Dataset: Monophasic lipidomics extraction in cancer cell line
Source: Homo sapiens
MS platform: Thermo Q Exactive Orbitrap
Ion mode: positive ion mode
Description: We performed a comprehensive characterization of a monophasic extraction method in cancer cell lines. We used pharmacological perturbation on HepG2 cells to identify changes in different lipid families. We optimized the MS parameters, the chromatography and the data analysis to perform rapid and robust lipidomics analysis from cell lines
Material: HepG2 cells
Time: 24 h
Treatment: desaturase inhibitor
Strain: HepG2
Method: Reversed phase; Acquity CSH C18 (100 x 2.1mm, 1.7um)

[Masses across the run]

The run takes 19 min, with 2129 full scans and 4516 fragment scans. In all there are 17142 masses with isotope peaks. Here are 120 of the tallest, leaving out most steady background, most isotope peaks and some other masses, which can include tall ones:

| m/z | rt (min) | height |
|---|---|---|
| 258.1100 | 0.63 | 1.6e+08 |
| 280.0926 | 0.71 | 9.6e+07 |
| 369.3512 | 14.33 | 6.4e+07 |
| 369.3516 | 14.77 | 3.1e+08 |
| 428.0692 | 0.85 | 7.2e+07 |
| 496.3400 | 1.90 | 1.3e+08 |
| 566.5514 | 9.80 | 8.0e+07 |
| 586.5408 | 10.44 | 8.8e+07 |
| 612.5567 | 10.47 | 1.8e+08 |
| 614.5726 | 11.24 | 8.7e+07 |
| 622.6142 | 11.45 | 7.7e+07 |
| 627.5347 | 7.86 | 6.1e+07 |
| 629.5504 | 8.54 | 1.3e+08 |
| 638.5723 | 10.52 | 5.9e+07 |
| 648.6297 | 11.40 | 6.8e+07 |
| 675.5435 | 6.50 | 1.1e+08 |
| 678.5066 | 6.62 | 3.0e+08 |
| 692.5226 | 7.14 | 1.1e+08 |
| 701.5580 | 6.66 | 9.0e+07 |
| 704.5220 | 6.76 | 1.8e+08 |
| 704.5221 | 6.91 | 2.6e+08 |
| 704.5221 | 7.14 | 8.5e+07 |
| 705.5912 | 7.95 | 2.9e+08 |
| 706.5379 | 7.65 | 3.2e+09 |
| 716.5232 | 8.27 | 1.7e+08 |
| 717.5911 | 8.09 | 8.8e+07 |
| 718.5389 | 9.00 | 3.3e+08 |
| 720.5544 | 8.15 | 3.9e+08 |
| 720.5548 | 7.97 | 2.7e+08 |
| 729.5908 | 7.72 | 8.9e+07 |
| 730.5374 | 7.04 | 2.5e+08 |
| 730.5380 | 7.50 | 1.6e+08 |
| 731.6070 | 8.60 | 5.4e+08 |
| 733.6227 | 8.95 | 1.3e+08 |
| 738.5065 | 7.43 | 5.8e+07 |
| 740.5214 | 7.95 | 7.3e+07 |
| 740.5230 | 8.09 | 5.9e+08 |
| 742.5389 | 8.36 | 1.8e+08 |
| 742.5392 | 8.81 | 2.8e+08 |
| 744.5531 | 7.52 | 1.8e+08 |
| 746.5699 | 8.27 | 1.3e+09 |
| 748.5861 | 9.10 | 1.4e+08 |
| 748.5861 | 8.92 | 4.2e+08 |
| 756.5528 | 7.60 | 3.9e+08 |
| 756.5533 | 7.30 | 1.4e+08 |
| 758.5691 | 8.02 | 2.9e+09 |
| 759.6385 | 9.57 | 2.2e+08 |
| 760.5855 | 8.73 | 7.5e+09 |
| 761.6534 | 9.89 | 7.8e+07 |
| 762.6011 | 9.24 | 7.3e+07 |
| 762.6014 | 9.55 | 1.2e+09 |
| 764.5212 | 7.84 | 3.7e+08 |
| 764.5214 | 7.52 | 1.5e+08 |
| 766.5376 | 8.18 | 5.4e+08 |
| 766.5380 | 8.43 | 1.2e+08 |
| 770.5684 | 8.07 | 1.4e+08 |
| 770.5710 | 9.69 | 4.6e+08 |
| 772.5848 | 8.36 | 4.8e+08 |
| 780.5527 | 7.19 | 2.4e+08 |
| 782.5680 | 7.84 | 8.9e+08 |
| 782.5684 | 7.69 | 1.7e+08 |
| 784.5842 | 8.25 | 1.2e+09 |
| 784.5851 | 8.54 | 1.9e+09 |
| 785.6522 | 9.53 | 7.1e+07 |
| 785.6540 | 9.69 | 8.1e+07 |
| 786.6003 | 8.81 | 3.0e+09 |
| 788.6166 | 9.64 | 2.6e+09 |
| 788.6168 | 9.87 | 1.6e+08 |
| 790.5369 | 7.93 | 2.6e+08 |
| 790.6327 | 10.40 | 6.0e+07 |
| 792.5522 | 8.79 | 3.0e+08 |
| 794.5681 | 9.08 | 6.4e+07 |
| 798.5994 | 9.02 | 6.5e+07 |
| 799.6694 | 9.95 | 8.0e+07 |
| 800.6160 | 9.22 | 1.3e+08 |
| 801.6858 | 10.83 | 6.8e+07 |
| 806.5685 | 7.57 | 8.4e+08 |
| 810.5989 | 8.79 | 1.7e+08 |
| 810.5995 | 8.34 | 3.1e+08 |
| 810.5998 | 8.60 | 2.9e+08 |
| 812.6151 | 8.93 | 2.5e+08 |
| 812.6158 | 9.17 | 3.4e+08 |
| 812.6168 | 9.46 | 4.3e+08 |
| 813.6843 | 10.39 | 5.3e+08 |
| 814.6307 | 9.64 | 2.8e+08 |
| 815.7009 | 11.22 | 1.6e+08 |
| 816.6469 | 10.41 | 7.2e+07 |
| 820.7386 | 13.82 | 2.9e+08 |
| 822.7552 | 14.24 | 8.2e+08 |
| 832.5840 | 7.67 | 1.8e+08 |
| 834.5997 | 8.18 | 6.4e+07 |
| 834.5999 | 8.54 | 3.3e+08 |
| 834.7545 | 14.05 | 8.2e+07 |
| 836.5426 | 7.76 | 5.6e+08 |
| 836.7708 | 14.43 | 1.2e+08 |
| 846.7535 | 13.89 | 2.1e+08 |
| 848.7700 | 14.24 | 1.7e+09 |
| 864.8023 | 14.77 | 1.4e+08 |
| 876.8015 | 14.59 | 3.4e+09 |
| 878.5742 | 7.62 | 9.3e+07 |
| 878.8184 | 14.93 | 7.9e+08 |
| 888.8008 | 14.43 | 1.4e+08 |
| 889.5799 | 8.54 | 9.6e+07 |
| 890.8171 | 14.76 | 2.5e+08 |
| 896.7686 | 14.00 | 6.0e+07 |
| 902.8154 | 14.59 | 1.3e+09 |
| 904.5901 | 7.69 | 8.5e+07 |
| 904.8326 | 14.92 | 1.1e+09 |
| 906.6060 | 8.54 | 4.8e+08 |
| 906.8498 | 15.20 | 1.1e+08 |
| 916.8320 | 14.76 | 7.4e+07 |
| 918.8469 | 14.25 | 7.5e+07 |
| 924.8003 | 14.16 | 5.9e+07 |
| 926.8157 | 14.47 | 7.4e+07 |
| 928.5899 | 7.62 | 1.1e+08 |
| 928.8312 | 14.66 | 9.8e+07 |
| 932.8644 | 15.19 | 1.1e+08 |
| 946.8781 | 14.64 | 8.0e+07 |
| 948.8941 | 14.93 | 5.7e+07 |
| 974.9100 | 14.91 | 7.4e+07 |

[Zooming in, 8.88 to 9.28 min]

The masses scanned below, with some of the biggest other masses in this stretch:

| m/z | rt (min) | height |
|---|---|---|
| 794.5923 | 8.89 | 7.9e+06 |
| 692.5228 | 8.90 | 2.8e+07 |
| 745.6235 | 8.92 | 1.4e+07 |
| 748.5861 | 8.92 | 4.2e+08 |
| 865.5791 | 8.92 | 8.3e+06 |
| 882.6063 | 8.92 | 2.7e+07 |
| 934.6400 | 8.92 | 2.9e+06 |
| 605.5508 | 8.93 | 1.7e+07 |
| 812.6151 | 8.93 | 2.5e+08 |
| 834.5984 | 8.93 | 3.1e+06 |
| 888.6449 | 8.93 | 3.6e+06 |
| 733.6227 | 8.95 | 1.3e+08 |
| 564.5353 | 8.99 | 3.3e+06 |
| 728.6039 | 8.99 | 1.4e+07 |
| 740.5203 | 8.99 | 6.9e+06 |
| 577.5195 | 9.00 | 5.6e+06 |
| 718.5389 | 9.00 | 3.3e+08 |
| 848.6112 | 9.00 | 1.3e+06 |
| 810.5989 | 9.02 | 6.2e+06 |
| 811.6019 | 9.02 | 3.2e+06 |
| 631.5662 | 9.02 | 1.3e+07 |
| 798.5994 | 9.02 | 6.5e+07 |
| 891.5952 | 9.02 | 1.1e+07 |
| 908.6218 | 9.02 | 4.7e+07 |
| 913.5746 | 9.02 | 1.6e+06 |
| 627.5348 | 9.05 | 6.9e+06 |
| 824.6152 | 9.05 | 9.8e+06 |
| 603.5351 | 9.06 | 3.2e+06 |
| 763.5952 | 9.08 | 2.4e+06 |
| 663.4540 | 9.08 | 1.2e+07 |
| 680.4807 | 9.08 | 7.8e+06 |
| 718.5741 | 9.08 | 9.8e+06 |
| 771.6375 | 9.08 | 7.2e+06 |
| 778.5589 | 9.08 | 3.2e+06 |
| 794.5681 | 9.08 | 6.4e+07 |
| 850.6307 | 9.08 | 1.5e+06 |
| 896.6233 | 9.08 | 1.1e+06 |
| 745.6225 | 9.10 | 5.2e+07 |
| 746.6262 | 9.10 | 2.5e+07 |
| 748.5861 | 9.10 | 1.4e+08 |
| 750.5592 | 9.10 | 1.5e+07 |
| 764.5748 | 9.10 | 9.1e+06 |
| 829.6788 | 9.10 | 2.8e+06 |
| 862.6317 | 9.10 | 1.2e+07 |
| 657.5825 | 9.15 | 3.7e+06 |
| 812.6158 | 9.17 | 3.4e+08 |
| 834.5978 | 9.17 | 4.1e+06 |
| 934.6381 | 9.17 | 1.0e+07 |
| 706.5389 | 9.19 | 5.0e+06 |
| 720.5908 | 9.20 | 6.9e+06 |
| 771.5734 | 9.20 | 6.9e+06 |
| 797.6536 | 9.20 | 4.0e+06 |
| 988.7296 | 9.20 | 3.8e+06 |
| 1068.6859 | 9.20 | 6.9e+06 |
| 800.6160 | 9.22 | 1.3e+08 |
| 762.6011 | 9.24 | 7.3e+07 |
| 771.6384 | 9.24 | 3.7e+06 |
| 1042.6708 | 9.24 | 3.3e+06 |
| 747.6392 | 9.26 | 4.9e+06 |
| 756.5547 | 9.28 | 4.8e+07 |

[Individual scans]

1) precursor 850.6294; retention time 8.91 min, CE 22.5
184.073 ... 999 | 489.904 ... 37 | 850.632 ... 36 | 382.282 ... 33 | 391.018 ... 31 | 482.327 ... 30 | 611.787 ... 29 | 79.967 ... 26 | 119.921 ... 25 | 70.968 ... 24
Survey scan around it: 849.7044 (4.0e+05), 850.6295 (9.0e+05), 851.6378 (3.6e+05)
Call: Ion formula probably C49H89NO8P+.
Peak assignments:
  184.073 C5H15NO4P+
  850.632 C49H89NO8P+ precursor

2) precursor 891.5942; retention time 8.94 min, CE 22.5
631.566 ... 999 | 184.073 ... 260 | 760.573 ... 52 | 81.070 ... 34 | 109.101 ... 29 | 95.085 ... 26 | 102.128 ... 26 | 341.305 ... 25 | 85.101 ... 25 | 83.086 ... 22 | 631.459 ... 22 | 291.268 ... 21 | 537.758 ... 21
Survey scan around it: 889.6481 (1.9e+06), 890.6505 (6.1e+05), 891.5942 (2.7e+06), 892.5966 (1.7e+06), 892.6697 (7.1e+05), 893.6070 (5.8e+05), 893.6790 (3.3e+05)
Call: Tentatively the lipid PI 38:2 (C47H87O13P, [M+H]+).
Peak assignments:
  631.566 C41H75O4+

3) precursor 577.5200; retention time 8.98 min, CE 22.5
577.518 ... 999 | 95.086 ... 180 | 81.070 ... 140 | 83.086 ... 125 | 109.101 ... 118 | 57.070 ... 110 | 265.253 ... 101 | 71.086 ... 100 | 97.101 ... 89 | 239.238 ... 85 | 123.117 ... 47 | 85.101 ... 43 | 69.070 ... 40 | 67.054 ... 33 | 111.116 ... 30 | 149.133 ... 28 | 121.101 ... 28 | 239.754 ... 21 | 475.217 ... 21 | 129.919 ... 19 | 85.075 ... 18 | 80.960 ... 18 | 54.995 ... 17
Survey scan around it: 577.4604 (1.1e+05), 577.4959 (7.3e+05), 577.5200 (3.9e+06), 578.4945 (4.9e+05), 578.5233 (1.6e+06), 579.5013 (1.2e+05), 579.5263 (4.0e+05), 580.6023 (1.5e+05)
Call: The ion is C37H69O4+. Likely class: Glycerolipids.
Peak assignments:
  57.070 C4H9+
  67.054 C5H7+
  69.070 C5H9+
  71.086 C5H11+
  81.070 C6H9+
  83.086 C6H11+
  85.101 C6H13+
  95.086 C7H11+
  97.101 C7H13+
  109.101 C8H13+
  111.116 C8H15+
  121.101 C9H13+
  123.117 C9H15+
  149.133 C11H17+
  239.238 C16H31O+
  265.253 C18H33O+
  577.518 C37H69O4+ precursor

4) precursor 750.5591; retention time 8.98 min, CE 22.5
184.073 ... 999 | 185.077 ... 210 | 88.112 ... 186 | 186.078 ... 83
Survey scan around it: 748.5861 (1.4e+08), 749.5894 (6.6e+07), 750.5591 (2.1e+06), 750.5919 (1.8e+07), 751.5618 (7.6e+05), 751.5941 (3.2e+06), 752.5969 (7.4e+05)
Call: Ion C40H81NO9P+, likely [M+H]+ of C40H80NO9P; structure open. The spectrum may be mixed.
Peak assignments:
  88.112 C5H14N+
  184.073 C5H15NO4P+

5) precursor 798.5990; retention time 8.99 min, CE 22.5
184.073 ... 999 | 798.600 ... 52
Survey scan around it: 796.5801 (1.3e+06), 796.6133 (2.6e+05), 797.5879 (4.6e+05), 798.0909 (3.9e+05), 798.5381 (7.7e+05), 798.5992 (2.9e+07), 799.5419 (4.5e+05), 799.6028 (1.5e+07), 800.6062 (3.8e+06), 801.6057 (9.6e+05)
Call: Ion formula probably C45H85NO8P+.
Peak assignments:
  184.073 C5H15NO4P+
  798.600 C45H85NO8P+ precursor

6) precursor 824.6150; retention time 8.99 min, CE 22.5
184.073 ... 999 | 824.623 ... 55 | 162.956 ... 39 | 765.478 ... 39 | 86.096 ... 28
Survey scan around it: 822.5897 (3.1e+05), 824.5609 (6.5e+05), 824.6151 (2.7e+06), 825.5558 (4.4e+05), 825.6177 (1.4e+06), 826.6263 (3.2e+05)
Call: Ion C47H87NO8P+, likely [M+H]+ of C47H86NO8P; structure open.
Peak assignments:
  184.073 C5H15NO4P+
  824.623 C47H87NO8P+ precursor

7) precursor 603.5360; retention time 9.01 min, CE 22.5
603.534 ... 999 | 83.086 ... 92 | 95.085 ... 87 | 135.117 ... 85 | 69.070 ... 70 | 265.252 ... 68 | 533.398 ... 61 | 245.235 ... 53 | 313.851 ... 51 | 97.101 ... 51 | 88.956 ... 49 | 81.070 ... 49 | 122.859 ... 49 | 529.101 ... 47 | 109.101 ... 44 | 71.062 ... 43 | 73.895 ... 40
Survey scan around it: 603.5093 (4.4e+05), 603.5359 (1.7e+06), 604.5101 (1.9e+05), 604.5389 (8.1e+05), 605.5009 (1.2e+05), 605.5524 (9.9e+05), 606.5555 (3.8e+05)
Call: Ion formula probably C39H71O4+.
Peak assignments:
  69.070 C5H9+
  81.070 C6H9+
  83.086 C6H11+
  95.085 C7H11+
  97.101 C7H13+
  109.101 C8H13+
  135.117 C10H15+
  265.252 C18H33O+
  603.534 C39H71O4+ precursor

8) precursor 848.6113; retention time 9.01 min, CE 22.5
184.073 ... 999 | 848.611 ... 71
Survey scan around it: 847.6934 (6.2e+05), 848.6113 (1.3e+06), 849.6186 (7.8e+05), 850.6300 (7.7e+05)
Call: Ion formula probably C49H87NO8P+. A better scan would help confirm this.
Peak assignments:
  184.073 C5H15NO4P+
  848.611 C49H87NO8P+ precursor

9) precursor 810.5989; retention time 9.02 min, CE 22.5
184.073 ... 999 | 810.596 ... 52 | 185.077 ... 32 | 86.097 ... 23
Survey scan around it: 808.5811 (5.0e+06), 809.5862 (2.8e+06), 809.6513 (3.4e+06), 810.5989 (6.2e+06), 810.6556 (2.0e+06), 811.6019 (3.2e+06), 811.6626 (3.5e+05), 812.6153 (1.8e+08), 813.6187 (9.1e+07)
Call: Ion C46H85NO8P+, likely [M+H]+ of C46H84NO8P; structure open.
Peak assignments:
  184.073 C5H15NO4P+
  810.596 C46H85NO8P+ precursor

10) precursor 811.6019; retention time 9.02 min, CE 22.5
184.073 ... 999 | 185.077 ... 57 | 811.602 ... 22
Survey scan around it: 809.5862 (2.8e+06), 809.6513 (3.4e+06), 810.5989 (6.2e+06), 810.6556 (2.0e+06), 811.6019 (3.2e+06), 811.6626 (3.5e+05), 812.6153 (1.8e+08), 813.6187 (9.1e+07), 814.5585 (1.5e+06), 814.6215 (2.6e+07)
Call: Lipid PC 38:4 (C46H84NO8P, [M+H]+); chains and positions are not fixed. What was isolated is the M+1 isotope of that ion.

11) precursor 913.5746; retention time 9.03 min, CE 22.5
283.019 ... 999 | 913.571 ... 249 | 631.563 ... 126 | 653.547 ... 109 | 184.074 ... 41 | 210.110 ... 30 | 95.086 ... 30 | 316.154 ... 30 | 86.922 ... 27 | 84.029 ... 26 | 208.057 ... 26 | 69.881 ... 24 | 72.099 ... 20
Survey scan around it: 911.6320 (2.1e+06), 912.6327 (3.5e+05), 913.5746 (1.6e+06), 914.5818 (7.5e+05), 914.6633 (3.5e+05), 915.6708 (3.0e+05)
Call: Appears at about the same time as scan 2, and the two masses fit one molecule, C47H87O13P, as [M+H]+ there and [M+Na]+ here. Tentatively the lipid PI 38:2 (C47H87O13P, [M+Na]+). This ion alone may not settle the call.
Peak assignments:
  283.019 C6H13NaO9P+
  913.571 C47H87NaO13P+ precursor

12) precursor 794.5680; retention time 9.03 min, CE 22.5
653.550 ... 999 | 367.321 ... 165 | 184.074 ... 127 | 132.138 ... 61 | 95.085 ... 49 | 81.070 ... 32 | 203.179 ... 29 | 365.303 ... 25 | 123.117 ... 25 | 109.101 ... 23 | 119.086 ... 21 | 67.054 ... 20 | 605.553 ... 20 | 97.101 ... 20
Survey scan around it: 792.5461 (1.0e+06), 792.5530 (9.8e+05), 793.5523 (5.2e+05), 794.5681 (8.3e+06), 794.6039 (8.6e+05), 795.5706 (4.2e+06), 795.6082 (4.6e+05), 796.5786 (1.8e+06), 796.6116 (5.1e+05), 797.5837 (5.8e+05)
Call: The ion is C45H81NO8P+.
Peak assignments:
  95.085 C7H11+
  132.138 C7H18NO+
  184.074 C5H15NO4P+
  367.321 C23H43O3+
  653.550 C43H73O4+

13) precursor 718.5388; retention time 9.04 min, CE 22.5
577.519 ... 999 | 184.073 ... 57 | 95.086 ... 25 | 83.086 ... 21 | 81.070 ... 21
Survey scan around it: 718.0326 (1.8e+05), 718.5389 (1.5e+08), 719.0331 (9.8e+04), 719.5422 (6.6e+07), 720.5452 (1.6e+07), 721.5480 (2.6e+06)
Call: The ion is C39H77NO8P+.
Peak assignments:
  184.073 C5H15NO4P+
  577.519 C37H69O4+

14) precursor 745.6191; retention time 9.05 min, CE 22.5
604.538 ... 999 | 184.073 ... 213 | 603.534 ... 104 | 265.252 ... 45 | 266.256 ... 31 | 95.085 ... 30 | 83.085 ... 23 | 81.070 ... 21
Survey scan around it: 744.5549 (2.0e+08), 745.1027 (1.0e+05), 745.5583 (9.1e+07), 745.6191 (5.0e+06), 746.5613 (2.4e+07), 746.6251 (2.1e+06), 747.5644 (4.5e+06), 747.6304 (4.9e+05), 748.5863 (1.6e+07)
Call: Ion formula probably C42H86N2O6P+. The spectrum may be mixed.

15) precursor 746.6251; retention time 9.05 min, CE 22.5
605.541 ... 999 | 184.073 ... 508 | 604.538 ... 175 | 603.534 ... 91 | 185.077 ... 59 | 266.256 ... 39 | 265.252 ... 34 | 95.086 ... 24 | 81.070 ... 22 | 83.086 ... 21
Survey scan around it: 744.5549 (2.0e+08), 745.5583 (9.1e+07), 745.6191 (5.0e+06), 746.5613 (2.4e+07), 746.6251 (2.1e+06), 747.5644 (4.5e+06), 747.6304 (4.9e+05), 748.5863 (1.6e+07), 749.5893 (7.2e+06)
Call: Probably SM 37:1;O2, C42H85N2O6P, as [M+H]+. What was isolated is the M+1 isotope of that ion. The spectrum may be mixed.

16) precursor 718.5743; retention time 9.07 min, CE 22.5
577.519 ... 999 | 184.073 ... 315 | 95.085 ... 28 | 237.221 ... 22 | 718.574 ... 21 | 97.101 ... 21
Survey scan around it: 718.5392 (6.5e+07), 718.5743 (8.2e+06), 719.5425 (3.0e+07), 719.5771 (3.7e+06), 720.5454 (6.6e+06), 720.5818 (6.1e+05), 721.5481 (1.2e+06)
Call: Candidate ion formulas, none certain: C40H81NO7P+, score 0.87. If right, neutral C40H80NO7P, [M+H]+. If C40H81NO7P+: fragments: 577.519 C37H69O4+, 184.073 C5H15NO4P+. The spectrum may be mixed.

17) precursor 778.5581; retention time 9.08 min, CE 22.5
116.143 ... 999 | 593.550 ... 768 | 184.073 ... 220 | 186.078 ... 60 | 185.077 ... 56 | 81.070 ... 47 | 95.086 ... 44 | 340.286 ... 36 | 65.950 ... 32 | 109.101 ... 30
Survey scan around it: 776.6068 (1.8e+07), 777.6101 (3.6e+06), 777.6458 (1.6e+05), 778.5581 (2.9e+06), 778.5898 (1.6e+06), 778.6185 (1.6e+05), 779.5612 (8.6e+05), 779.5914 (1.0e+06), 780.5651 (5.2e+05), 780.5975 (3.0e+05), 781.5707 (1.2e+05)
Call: Lipid: PS 35:0 (C41H80NO10P, [M+H]+).
Peak assignments:
  81.070 C6H9+
  95.086 C7H11+
  116.143 C7H18N+
  593.550 C38H73O4+

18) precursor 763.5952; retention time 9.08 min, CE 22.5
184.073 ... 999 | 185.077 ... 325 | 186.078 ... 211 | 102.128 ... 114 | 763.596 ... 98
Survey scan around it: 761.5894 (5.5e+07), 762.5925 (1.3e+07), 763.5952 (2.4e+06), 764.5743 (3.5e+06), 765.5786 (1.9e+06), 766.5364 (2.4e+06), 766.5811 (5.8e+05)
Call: Ion formula probably C41H84N2O8P+.
Peak assignments:
  102.128 C6H16N+
  184.073 C5H15NO4P+
  763.596 C41H84N2O8P+ precursor

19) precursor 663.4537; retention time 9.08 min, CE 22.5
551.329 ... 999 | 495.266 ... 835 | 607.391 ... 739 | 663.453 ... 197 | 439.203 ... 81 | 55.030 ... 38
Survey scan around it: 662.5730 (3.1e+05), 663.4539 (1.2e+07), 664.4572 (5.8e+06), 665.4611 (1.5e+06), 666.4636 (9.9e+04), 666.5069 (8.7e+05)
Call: Likely Tris(2,4-di-tert-butylphenyl)phosphate, CC(C)(C)c1ccc(OP(=O)(Oc2ccc(C(C)(C)C)cc2C(C)(C)C)Oc2ccc(C(C)(C)C)cc2C(C)(C)C)c(C(C)(C)C)c1 (C42H63O4P, [M+H]+). Likely class: Organic phosphoric acids and derivatives.
Peak assignments:
  439.203 C26H32O4P+
  495.266 C30H40O4P+
  551.329 C34H48O4P+
  607.391 C38H56O4P+
  663.453 C42H64O4P+ precursor
Chance of each structure for C42H63O4P [M+H]+:
  Tris(2,4-di-tert-butylphenyl)phosphate, CC(C)(C)c1ccc(OP(=O)(Oc2ccc(C(C)(C)C)cc2C(C)(C)C)Oc2ccc(C(C)(C)C)cc2C(C)(C)C)c(C(C)(C)C)c1, p=0.80
  tris(3,5-ditert-butylphenyl) phosphate, CC(C)(C)c1cc(OP(=O)(Oc2cc(C(C)(C)C)cc(C(C)(C)C)c2)Oc2cc(C(C)(C)C)cc(C(C)(C)C)c2)cc(C(C)(C)C)c1, p=0.04
  other, p=0.16

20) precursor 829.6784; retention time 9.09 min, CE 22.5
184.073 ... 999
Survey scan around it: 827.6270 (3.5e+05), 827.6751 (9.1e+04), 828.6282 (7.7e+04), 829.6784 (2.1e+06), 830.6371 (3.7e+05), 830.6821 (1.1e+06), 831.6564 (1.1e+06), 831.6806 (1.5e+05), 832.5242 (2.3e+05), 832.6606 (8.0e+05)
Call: Ion formula probably C47H94N2O7P+.
Peak assignments:
  184.073 C5H15NO4P+

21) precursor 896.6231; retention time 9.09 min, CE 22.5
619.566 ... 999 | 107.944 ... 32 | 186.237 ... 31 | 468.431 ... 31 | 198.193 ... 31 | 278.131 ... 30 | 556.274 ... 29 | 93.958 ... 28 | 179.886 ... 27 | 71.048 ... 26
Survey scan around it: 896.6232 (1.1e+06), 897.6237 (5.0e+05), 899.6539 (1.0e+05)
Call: Fragments are those of a phosphatidylinositol. Mass fits PI 37:1, C46H87O13P, as [M+NH4]+. Only the total of carbons and double bonds is known.
Peak assignments:
  619.566 C40H75O4+

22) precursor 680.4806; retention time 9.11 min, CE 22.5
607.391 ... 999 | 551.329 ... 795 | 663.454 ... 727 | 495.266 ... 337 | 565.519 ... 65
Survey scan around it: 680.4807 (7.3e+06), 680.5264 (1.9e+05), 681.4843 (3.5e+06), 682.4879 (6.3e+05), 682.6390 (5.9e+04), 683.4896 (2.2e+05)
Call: Elutes with scan 19, and together they fit one molecule, C42H63O4P, as [M+H]+ there and [M+NH4]+ here. Likely Tris(2,4-di-tert-butylphenyl)phosphate, CC(C)(C)c1ccc(OP(=O)(Oc2ccc(C(C)(C)C)cc2C(C)(C)C)Oc2ccc(C(C)(C)C)cc2C(C)(C)C)c(C(C)(C)C)c1 (C42H63O4P, [M+NH4]+).
Peak assignments:
  495.266 C30H40O4P+
  551.329 C34H48O4P+
  607.391 C38H56O4P+
  663.454 C42H64O4P+
Chance of each structure for C42H63O4P [M+NH4]+:
  Tris(2,4-di-tert-butylphenyl)phosphate, CC(C)(C)c1ccc(OP(=O)(Oc2ccc(C(C)(C)C)cc2C(C)(C)C)Oc2ccc(C(C)(C)C)cc2C(C)(C)C)c(C(C)(C)C)c1, p=0.72
  tris(3,5-ditert-butylphenyl) phosphate, CC(C)(C)c1cc(OP(=O)(Oc2cc(C(C)(C)C)cc(C(C)(C)C)c2)Oc2cc(C(C)(C)C)cc(C(C)(C)C)c2)cc(C(C)(C)C)c1, p=0.04
  other, p=0.24

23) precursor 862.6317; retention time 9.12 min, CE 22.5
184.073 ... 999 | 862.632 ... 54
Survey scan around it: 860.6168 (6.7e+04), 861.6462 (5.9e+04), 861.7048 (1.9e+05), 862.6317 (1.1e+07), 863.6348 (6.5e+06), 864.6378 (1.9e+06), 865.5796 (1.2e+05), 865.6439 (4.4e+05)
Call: Ion C50H89NO8P+, likely [M+H]+ of C50H88NO8P; structure open.
Peak assignments:
  184.073 C5H15NO4P+
  862.632 C50H89NO8P+ precursor

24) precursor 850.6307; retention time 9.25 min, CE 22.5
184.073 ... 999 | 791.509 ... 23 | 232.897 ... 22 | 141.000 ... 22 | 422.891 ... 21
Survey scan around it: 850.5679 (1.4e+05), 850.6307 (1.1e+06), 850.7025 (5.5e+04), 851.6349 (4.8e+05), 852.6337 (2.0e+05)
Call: Ion formula probably C49H89NO8P+.
Peak assignments:
  184.073 C5H15NO4P+

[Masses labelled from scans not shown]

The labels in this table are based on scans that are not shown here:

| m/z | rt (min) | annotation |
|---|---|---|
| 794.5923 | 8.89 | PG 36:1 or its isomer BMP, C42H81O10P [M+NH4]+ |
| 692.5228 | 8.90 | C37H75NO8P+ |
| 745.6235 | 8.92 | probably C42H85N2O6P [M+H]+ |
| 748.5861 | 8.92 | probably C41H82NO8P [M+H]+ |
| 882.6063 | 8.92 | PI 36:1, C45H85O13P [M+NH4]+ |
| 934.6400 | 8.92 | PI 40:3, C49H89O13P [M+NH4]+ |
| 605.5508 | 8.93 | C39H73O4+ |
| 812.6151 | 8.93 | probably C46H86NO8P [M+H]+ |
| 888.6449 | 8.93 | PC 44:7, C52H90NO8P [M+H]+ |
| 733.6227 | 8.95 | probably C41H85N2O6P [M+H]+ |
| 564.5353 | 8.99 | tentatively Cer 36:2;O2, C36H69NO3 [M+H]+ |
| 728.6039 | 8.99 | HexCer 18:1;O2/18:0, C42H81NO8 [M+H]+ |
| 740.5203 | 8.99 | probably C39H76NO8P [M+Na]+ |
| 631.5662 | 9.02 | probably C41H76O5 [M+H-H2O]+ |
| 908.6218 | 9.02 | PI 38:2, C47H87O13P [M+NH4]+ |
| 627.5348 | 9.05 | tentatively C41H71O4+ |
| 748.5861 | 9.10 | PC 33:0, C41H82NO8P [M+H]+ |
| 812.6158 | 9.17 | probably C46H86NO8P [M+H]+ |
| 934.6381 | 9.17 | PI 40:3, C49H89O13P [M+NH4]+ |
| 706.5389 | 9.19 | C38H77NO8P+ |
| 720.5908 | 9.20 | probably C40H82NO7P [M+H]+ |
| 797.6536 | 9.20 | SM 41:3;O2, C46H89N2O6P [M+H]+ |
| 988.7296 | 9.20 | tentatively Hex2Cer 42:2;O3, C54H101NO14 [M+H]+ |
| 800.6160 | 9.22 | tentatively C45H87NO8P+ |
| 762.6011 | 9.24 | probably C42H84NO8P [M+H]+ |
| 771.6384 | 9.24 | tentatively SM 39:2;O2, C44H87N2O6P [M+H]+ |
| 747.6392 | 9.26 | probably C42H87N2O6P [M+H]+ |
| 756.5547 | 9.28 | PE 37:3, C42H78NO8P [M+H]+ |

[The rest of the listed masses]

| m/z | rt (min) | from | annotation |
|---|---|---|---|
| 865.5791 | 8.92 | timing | probably [M+H]+ of the molecule that gives 882.6063 (PI 36:1) |
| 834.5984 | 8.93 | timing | probably [M+Na]+ of the molecule that gives 812.6151 (C46H86NO8P) |
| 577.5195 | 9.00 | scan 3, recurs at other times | C37H69O4+ (perhaps background, or a peak's tail) |
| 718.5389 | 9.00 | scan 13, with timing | probably [M+H]+ of the molecule that gives 740.5203 (C39H76NO8P) |
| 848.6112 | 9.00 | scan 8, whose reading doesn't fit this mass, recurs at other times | unknown (perhaps background, or a peak's tail) |
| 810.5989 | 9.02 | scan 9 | probably C46H84NO8P [M+H]+ |
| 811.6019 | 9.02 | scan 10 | perhaps an isotope peak of C46H85NO8P+ |
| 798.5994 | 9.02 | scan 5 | tentatively C45H85NO8P+ |
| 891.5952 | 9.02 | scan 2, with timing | probably [M+H]+ of the molecule that gives 908.6218 (PI 38:2) |
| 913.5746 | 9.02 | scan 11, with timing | probably [M+Na]+ of the molecule that gives 908.6218 (PI 38:2) |
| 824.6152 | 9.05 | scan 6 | probably C47H86NO8P [M+H]+ |
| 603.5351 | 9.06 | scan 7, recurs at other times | tentatively C39H71O4+ (perhaps background, or a peak's tail) |
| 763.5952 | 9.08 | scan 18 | tentatively C41H84N2O8P+ |
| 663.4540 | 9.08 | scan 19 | likely Tris(2,4-di-tert-butylphenyl)phosphate, C42H63O4P [M+H]+, usually a lab contaminant |
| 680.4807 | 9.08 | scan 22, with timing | probably [M+NH4]+ of the molecule that gives 663.4540 (likely Tris(2,4-di-tert-butylphenyl)phosphate), usually a lab contaminant |
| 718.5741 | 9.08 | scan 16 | unknown |
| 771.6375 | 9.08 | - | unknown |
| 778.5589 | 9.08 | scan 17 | PS 35:0, C41H80NO10P [M+H]+ |
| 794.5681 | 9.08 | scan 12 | C45H81NO8P+ |
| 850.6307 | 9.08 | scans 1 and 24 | tentatively C49H89NO8P+ |
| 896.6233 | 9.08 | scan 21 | PI 37:1, C46H87O13P [M+NH4]+ |
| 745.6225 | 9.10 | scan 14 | tentatively C42H86N2O6P+ (the spectrum may be mixed) |
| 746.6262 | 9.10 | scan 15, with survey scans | probably an isotope peak of 745.6225 |
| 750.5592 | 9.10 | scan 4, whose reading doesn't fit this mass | unknown |
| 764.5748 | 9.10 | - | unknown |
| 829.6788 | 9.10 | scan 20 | tentatively C47H94N2O7P+ |
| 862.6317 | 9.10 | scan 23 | probably C50H88NO8P [M+H]+ |
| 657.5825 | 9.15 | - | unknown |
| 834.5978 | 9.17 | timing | probably [M+Na]+ of the molecule that gives 812.6158 (C46H86NO8P) |
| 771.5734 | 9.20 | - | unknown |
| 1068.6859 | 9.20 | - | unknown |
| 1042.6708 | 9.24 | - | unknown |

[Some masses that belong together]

- At 8.92 min, 2 masses probably come from one molecule, PI 36:1 (C45H85O13P): 882.6063 [M+NH4]+ and 865.5791 [M+H]+.
- At 8.93 min, 2 masses probably come from one molecule, C46H86NO8P: 812.6151 [M+H]+ and 834.5984 [M+Na]+.
- At 8.99 min, 2 masses probably come from one molecule, C39H76NO8P: 740.5203 [M+Na]+ and 718.5389 [M+H]+.
- At 9.02 min, 3 masses probably come from one molecule, PI 38:2 (C47H87O13P): 908.6218 [M+NH4]+, 891.5952 [M+H]+ and 913.5746 [M+Na]+.
- At 9.08 min, 2 masses probably come from one molecule, likely Tris(2,4-di-tert-butylphenyl)phosphate (C42H63O4P), usually a lab contaminant: 663.4540 [M+H]+ and 680.4807 [M+NH4]+.
- At 9.17 min, 2 masses probably come from one molecule, C46H86NO8P: 812.6158 [M+H]+ and 834.5978 [M+Na]+.